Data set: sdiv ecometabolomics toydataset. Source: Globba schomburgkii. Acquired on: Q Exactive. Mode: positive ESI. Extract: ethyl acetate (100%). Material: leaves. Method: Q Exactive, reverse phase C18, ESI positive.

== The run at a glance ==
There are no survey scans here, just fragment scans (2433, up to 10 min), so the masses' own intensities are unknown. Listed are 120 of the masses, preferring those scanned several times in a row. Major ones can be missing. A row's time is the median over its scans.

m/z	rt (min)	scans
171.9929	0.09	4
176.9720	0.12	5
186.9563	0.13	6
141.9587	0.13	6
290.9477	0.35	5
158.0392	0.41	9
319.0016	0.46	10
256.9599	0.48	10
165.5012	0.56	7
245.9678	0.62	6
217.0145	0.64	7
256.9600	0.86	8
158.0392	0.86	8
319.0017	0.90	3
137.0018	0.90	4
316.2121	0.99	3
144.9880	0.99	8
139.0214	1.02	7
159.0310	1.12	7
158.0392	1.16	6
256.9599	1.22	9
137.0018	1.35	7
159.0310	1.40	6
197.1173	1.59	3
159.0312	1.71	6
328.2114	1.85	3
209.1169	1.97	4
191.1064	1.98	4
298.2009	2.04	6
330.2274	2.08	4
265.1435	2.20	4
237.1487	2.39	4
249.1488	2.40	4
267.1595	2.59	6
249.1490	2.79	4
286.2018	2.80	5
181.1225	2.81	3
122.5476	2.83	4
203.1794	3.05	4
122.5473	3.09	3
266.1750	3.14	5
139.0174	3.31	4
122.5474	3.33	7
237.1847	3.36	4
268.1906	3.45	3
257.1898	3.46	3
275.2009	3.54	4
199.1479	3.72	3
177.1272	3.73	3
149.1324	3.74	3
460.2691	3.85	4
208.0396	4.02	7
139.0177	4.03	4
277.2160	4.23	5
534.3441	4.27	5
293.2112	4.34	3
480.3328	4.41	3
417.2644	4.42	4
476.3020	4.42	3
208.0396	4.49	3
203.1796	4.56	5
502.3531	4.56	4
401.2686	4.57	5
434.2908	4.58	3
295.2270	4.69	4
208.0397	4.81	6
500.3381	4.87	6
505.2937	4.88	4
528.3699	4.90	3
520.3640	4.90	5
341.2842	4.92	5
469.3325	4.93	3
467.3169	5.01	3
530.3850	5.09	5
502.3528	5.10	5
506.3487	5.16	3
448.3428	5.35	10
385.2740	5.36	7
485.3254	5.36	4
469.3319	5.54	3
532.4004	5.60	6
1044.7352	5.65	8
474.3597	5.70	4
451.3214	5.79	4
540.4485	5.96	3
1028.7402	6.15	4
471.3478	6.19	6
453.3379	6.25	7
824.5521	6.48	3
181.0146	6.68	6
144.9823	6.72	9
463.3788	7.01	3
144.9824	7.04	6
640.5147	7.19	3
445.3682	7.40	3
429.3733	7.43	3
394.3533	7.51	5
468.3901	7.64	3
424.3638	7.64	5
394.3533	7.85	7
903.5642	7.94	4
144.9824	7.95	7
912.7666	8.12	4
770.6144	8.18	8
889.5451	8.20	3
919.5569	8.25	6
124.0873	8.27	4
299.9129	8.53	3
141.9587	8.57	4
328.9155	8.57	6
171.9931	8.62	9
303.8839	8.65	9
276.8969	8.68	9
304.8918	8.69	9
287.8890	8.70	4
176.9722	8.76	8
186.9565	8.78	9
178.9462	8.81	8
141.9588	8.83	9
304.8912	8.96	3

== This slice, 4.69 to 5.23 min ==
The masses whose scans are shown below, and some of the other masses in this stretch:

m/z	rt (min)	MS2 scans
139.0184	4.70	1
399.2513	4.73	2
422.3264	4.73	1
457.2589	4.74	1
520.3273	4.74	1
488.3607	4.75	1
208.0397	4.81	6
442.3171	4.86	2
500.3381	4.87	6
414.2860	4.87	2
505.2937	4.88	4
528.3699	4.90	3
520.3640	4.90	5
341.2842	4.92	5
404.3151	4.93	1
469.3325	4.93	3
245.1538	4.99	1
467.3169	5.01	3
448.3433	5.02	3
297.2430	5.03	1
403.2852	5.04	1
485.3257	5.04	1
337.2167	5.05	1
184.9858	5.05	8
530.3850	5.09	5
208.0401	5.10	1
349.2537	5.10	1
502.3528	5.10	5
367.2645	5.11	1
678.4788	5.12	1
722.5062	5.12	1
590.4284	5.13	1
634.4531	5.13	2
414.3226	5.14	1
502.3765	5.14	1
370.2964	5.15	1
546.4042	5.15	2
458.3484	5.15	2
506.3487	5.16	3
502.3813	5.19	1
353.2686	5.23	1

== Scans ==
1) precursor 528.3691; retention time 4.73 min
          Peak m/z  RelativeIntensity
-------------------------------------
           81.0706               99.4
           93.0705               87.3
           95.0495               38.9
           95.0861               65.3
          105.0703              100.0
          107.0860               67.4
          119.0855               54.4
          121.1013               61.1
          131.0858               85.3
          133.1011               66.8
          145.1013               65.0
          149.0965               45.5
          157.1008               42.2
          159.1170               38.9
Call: C32H50NO5+; most likely C32H46O5 as [M+NH4]+. No structure assigned.
Assigned peaks:
81.0706: C6H9+
93.0705: C7H9+
95.0495: C6H7O+
95.0861: C7H11+
105.0703: C8H9+
107.0860: C8H11+
119.0855: C9H11+
121.1013: C9H13+
131.0858: C10H11+
133.1011: C10H13+
145.1013: C11H13+
149.0965: C10H13O+
157.1008: C12H13+
159.1170: C12H15+

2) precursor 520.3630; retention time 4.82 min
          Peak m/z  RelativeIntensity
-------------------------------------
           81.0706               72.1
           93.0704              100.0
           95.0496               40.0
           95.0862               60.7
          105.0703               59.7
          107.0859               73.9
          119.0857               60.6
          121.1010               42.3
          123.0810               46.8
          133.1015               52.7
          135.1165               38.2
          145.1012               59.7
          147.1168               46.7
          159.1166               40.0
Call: C30H50NO6+; most likely C30H46O6 as [M+NH4]+. No structure assigned.
Assigned peaks:
81.0706: C6H9+
93.0704: C7H9+
95.0496: C6H7O+
95.0862: C7H11+
105.0703: C8H9+
107.0859: C8H11+
119.0857: C9H11+
121.1010: C9H13+
123.0810: C8H11O+
133.1015: C10H13+
135.1165: C10H15+
145.1012: C11H13+
147.1168: C11H15+
159.1166: C12H15+

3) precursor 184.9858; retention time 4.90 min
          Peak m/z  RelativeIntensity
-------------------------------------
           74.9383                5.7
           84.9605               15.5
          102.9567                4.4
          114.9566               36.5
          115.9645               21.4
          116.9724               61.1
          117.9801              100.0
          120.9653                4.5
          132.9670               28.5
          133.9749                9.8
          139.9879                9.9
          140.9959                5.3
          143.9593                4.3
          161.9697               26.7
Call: Reads as inorganic or metal-containing ion.

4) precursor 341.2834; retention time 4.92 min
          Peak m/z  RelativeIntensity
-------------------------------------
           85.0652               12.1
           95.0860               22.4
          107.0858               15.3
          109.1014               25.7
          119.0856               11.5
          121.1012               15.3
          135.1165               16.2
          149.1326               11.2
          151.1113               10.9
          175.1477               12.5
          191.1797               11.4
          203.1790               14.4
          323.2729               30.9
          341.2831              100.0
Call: Composition C24H37O+; not identified further.
Assigned peaks:
85.0652: C5H9O+
95.0860: C7H11+
107.0858: C8H11+
109.1014: C8H13+
119.0856: C9H11+
121.1012: C9H13+
135.1165: C10H15+
149.1326: C11H17+
151.1113: C10H15O+
175.1477: C13H19+
191.1797: C14H23+
203.1790: C15H23+
323.2729: C24H35+ (H2O lost)
341.2831: C24H37O+ (precursor)

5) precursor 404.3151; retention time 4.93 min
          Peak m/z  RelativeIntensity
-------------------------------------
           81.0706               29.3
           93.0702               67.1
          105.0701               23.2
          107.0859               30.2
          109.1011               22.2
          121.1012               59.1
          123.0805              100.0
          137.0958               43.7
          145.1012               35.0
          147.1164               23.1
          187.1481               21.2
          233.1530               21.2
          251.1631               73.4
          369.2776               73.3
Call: C25H42NO3+; most likely C25H38O3 as [M+NH4]+. No structure assigned.
Assigned peaks:
81.0706: C6H9+
93.0702: C7H9+
105.0701: C8H9+
107.0859: C8H11+
109.1011: C8H13+
121.1012: C9H13+
123.0805: C8H11O+
137.0958: C9H13O+
145.1012: C11H13+
147.1164: C11H15+
187.1481: C14H19+
233.1530: C15H21O2+
251.1631: C15H23O3+
369.2776: C25H37O2+ (H2O + NH3 lost)

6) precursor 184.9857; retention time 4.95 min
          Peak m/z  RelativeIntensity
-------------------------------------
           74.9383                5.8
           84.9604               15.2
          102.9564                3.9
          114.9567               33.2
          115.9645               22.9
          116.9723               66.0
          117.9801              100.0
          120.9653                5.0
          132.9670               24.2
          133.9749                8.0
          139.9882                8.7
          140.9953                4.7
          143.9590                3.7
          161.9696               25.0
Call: Reads as inorganic or metal-containing ion.

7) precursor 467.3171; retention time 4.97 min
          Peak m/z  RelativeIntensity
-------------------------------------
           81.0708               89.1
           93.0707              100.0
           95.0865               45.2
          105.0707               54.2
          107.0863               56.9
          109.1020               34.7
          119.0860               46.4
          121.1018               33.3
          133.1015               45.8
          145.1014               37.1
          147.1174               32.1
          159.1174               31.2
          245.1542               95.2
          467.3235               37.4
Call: Ion formula probably C30H43O4+. Another ion of the same compound would help confirm this.
Assigned peaks:
81.0708: C6H9+
93.0707: C7H9+
95.0865: C7H11+
105.0707: C8H9+
107.0863: C8H11+
109.1020: C8H13+
119.0860: C9H11+
121.1018: C9H13+
133.1015: C10H13+
145.1014: C11H13+
147.1174: C11H15+
159.1174: C12H15+
245.1542: C16H21O2+

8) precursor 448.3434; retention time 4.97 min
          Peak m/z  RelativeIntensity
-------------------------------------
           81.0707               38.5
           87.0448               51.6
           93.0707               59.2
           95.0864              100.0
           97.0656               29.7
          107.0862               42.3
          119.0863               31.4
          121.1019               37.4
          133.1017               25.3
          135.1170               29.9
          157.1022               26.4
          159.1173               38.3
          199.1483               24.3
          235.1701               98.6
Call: Ion formula probably C27H46NO4+.
Assigned peaks:
81.0707: C6H9+
87.0448: C4H7O2+
93.0707: C7H9+
95.0864: C7H11+
97.0656: C6H9O+
107.0862: C8H11+
119.0863: C9H11+
121.1019: C9H13+
133.1017: C10H13+
135.1170: C10H15+
157.1022: C12H13+
159.1173: C12H15+
199.1483: C15H19+
235.1701: C15H23O2+

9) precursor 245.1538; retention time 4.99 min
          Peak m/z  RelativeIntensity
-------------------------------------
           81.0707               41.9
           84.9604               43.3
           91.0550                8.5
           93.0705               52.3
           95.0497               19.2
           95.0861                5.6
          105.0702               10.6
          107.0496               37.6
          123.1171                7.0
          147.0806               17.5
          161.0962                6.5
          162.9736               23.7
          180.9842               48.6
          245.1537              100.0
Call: Low-mass fragments fit 123.1171 C9H15+, 105.0702 C8H9+, 95.0861 C7H11+, 93.0705 C7H9+, 91.0550 C7H7+, 81.0707 C6H9+.

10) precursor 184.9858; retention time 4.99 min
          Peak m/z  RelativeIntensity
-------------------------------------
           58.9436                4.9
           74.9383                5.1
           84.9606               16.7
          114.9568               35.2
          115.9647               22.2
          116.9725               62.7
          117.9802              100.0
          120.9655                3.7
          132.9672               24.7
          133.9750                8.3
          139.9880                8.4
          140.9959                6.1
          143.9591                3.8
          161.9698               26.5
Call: Reads as inorganic or metal-containing ion.

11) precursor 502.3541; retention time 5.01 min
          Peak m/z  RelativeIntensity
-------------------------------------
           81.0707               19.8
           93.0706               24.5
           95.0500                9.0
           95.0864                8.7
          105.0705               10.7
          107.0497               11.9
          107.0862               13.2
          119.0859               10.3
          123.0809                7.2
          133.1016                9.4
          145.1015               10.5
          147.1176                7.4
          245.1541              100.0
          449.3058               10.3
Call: Ion formula probably C30H48NO5+.
Assigned peaks:
81.0707: C6H9+
93.0706: C7H9+
95.0500: C6H7O+
95.0864: C7H11+
105.0705: C8H9+
107.0497: C7H7O+
107.0862: C8H11+
119.0859: C9H11+
123.0809: C8H11O+
133.1016: C10H13+
145.1015: C11H13+
147.1176: C11H15+
245.1541: C16H21O2+
449.3058: C30H41O3+ (2 H2O + NH3 lost)

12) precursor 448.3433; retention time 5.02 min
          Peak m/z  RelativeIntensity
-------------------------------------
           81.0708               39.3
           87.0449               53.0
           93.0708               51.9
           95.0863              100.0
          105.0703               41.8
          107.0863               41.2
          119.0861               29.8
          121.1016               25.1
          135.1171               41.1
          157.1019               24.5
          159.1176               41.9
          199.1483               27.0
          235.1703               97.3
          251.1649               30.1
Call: Ion formula probably C27H46NO4+.
Assigned peaks:
81.0708: C6H9+
87.0449: C4H7O2+
93.0708: C7H9+
95.0863: C7H11+
105.0703: C8H9+
107.0863: C8H11+
119.0861: C9H11+
121.1016: C9H13+
135.1171: C10H15+
157.1019: C12H13+
159.1176: C12H15+
199.1483: C15H19+
235.1703: C15H23O2+
251.1649: C15H23O3+

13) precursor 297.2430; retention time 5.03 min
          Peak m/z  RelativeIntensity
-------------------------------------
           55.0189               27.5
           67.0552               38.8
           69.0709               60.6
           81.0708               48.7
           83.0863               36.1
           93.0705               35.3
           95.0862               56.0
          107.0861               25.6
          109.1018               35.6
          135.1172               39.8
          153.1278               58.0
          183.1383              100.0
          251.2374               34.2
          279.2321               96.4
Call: Composition C18H33O3+; not identified further.
Assigned peaks:
55.0189: C3H3O+
67.0552: C5H7+
69.0709: C5H9+
81.0708: C6H9+
83.0863: C6H11+
93.0705: C7H9+
95.0862: C7H11+
107.0861: C8H11+
109.1018: C8H13+
135.1172: C10H15+
153.1278: C10H17O+
183.1383: C11H19O2+
251.2374: C17H31O+ (CH2O2 lost)
279.2321: C18H31O2+ (H2O lost)

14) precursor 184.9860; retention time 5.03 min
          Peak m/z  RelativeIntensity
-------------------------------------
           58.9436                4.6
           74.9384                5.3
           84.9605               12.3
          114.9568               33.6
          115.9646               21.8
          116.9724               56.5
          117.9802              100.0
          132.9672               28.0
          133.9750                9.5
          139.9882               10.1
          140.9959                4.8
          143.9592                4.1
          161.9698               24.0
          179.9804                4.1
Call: Reads as inorganic or metal-containing ion.

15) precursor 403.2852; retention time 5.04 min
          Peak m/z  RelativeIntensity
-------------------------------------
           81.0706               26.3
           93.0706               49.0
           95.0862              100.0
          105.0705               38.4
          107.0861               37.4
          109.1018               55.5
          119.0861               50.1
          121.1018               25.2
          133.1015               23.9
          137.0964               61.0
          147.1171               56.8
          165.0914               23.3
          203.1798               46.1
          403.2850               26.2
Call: Composition C25H39O4+; not identified further. Class: Prenol lipids.
Assigned peaks:
81.0706: C6H9+
93.0706: C7H9+
95.0862: C7H11+
105.0705: C8H9+
107.0861: C8H11+
109.1018: C8H13+
119.0861: C9H11+
121.1018: C9H13+
133.1015: C10H13+
137.0964: C9H13O+
147.1171: C11H15+
165.0914: C10H13O2+
203.1798: C15H23+
403.2850: C25H39O4+ (precursor)
Chance of each structure for C25H38O4 [M+H]+:
terpestacin, CC1=CCC2(C)C(=O)C(O)=C(C(C)CO)C2CC=C(C)C(O)CCC(C)=CCC1: 18%
C=C1CC2CC(=O)OC(C=CC)C(C)C=CC(C)CC3CCCC(CC(C1)O2)O3: 4%
CC1=CCC2C(C)(C)CCCC2(C)C1COC(=O)C12CCC(C)(C(=O)O1)C2(C)C: 3%
other: 75%

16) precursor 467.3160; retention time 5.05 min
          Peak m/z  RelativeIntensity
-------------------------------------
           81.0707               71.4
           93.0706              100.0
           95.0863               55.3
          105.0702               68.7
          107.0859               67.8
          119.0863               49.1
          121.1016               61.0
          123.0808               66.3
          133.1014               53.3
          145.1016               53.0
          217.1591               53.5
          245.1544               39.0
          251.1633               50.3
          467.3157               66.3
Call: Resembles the [M+H-H2O]+ spectrum of enoxolone (CC1(C(=O)O)CCC2(C)CCC3(C)C(=CC(=O)C4C5(C)CCC(O)C(C)(C)C5CCC43C)C2C1, m/z 453.3363); the precursor differs by +O -H2. That gives C30H43O4+. Likely change: CH2 oxidized to a carbonyl. The link is tentative.
Assigned peaks:
81.0707: C6H9+
93.0706: C7H9+
95.0863: C7H11+
105.0702: C8H9+
107.0859: C8H11+
119.0863: C9H11+
121.1016: C9H13+
123.0808: C8H11O+
133.1014: C10H13+
145.1016: C11H13+
217.1591: C15H21O+
467.3157: C30H43O4+ (precursor)

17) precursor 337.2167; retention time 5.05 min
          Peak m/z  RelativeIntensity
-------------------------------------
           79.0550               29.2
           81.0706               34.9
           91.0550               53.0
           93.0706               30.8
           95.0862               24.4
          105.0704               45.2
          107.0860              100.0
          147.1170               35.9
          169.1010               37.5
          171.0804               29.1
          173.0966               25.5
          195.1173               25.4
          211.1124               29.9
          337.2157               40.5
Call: Formula only (level 4): ion C23H29O2+; adduct uncertain.
Assigned peaks:
79.0550: C6H7+
81.0706: C6H9+
91.0550: C7H7+
93.0706: C7H9+
95.0862: C7H11+
105.0704: C8H9+
107.0860: C8H11+
147.1170: C11H15+
169.1010: C13H13+
171.0804: C12H11O+
173.0966: C12H13O+
195.1173: C15H15+
211.1124: C15H15O+
337.2157: C23H29O2+ (precursor)

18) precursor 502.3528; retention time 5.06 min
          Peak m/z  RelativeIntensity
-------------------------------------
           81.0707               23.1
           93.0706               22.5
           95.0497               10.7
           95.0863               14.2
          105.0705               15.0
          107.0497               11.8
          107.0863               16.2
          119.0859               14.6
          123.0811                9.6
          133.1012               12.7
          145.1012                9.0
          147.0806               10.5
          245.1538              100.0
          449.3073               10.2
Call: Ion formula probably C30H48NO5+.
Assigned peaks:
81.0707: C6H9+
93.0706: C7H9+
95.0497: C6H7O+
95.0863: C7H11+
105.0705: C8H9+
107.0497: C7H7O+
107.0863: C8H11+
119.0859: C9H11+
123.0811: C8H11O+
133.1012: C10H13+
145.1012: C11H13+
147.0806: C10H11O+
245.1538: C16H21O2+
449.3073: C30H41O3+ (2 H2O + NH3 lost)

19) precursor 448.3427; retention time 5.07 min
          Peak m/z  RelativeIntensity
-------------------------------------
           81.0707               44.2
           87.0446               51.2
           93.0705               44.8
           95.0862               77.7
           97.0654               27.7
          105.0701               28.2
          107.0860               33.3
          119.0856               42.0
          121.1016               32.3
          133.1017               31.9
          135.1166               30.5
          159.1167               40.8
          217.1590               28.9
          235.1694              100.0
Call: Ion formula probably C27H46NO4+.
Assigned peaks:
81.0707: C6H9+
87.0446: C4H7O2+
93.0705: C7H9+
95.0862: C7H11+
97.0654: C6H9O+
105.0701: C8H9+
107.0860: C8H11+
119.0856: C9H11+
121.1016: C9H13+
133.1017: C10H13+
135.1166: C10H15+
159.1167: C12H15+
217.1590: C15H21O+
235.1694: C15H23O2+

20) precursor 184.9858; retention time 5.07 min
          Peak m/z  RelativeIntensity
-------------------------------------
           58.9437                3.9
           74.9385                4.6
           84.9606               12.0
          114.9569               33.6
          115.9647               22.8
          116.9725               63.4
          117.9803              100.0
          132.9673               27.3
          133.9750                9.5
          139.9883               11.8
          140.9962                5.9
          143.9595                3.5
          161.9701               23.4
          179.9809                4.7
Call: Reads as inorganic or metal-containing ion.

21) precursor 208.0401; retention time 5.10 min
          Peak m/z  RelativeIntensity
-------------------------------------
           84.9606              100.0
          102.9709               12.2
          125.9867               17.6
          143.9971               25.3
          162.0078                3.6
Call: Reads as calcium adduct ion (CaC7H10N3O2+).

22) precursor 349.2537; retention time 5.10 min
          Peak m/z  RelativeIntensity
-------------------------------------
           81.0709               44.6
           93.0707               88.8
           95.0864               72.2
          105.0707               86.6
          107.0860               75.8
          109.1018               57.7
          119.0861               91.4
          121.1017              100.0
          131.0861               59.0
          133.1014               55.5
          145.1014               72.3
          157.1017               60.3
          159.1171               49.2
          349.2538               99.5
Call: Composition C25H33O+; not identified further.
Assigned peaks:
81.0709: C6H9+
93.0707: C7H9+
95.0864: C7H11+
105.0707: C8H9+
107.0860: C8H11+
109.1018: C8H13+
119.0861: C9H11+
121.1017: C9H13+
131.0861: C10H11+
133.1014: C10H13+
145.1014: C11H13+
157.1017: C12H13+
159.1171: C12H15+
349.2538: C25H33O+ (precursor)

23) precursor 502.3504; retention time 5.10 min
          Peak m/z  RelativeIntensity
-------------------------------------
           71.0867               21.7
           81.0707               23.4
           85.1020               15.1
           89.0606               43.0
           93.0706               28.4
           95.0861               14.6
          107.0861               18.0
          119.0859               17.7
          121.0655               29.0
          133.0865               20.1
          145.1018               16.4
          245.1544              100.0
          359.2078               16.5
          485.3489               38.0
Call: Ion formula probably C30H48NO5+.
Assigned peaks:
71.0867: C5H11+
81.0707: C6H9+
85.1020: C6H13+
93.0706: C7H9+
95.0861: C7H11+
107.0861: C8H11+
119.0859: C9H11+
121.0655: C8H9O+
145.1018: C11H13+
245.1544: C16H21O2+
359.2078: C21H29NO4+•
485.3489: C30H47NO4+•

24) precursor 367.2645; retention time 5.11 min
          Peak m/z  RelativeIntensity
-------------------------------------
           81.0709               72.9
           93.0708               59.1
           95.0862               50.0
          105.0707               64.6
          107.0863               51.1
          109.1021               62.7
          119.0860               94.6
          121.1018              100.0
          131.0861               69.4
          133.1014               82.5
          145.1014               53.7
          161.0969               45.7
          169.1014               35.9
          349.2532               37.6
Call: Composition C25H35O2+; not identified further.
Assigned peaks:
81.0709: C6H9+
93.0708: C7H9+
95.0862: C7H11+
105.0707: C8H9+
107.0863: C8H11+
109.1021: C8H13+
119.0860: C9H11+
121.1018: C9H13+
131.0861: C10H11+
133.1014: C10H13+
145.1014: C11H13+
161.0969: C11H13O+
169.1014: C13H13+
349.2532: C25H33O+ (H2O lost)
Chance of each structure:
CC(C=O)=CC=CC=C(C)C=CC=C(C)C=CC1C(C)=CC(O)CC1(C)C as [M+H]+: 19%
CC(C=O)=CC=CC=C(C)C=CC=C(C)C=CC1(O)C(C)(C)CCCC1(C)O as [M+H-H2O]+: 8%
other: 73%

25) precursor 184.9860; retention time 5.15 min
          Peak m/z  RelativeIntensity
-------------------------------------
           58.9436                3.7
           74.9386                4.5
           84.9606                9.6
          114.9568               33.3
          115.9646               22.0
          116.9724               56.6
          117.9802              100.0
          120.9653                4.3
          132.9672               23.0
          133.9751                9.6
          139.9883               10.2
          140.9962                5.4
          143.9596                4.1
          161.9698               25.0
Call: Reads as inorganic or metal-containing ion.

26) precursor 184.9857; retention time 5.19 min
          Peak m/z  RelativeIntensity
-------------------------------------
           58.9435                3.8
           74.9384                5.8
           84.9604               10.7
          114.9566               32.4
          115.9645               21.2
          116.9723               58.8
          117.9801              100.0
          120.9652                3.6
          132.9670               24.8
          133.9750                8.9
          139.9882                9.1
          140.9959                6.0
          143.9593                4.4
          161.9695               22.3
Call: Reads as inorganic or metal-containing ion.

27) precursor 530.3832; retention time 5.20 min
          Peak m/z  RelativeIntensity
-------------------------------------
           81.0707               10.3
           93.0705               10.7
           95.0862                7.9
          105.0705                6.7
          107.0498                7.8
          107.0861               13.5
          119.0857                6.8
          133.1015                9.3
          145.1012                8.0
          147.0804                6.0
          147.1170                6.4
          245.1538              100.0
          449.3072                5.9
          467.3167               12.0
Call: Composition C32H52NO5+; not identified further.
Assigned peaks:
81.0707: C6H9+
93.0705: C7H9+
95.0862: C7H11+
105.0705: C8H9+
107.0498: C7H7O+
107.0861: C8H11+
119.0857: C9H11+
133.1015: C10H13+
145.1012: C11H13+
147.0804: C10H11O+
147.1170: C11H15+
245.1538: C16H21O2+
449.3072: C30H41O3+
467.3167: C30H43O4+

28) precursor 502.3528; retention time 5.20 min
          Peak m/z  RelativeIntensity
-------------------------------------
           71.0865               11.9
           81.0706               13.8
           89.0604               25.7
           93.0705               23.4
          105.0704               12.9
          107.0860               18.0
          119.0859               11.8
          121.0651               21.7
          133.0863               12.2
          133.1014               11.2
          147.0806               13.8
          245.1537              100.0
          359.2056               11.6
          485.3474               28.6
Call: Ion formula probably C30H48NO5+.
Assigned peaks:
71.0865: C5H11+
81.0706: C6H9+
93.0705: C7H9+
105.0704: C8H9+
107.0860: C8H11+
119.0859: C9H11+
121.0651: C8H9O+
133.1014: C10H13+
147.0806: C10H11O+
245.1537: C16H21O2+
485.3474: C30H47NO4+•

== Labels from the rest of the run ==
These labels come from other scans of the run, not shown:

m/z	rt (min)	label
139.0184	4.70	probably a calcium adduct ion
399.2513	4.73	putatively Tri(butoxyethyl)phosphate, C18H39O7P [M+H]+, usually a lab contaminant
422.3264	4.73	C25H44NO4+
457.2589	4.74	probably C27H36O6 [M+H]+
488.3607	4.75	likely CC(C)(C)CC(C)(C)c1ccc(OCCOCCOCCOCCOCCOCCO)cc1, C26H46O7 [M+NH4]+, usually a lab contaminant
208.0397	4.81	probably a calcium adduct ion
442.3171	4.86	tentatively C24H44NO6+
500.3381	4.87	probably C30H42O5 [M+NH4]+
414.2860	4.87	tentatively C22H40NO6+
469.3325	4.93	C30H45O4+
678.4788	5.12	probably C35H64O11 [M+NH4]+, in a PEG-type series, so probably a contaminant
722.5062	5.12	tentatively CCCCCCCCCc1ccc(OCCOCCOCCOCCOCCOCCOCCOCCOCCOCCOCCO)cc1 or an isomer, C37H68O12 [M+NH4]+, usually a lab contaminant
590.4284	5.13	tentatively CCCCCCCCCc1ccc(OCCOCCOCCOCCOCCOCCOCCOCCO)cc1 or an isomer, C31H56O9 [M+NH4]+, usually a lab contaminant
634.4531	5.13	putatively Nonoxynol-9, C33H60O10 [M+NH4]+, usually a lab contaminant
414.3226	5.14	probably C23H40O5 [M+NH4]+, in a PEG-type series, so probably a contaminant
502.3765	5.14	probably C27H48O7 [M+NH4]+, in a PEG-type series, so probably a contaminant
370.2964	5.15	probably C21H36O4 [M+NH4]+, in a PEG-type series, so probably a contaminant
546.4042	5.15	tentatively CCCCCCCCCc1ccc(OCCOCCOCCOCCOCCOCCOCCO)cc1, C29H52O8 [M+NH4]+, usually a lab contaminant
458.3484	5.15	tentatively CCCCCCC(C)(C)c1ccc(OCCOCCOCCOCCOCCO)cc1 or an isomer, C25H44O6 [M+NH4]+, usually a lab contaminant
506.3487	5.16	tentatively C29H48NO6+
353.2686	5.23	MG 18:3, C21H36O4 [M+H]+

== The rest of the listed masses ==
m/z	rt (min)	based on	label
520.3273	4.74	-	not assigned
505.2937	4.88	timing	probably [M+Na]+ of the molecule that gives 500.3381 (C30H42O5)
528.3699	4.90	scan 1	probably C32H46O5 [M+NH4]+
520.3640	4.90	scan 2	probably C30H46O6 [M+NH4]+
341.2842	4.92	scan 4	C24H37O+
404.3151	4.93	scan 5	probably C25H38O3 [M+NH4]+
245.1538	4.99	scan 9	not assigned
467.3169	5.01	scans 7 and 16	tentatively C30H43O4+
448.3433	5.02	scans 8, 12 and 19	tentatively C27H46NO4+
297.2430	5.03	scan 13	C18H33O3+
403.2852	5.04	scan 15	C25H39O4+
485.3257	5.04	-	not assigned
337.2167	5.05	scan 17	C23H29O2+
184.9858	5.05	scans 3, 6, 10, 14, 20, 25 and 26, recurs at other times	probably an inorganic or metal-containing ion (perhaps background, or a peak's tail)
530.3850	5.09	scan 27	C32H52NO5+
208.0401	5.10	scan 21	probably a calcium adduct ion
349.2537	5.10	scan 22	C25H33O+
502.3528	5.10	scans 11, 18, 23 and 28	tentatively C30H48NO5+
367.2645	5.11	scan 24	C25H35O2+
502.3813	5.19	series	probably a PEG-type polymer or detergent, in a series with steps of C2H4O

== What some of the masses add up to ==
- At 4.87 min, 2 masses probably come from one molecule, C30H42O5: 500.3381 [M+NH4]+ and 505.2937 [M+Na]+.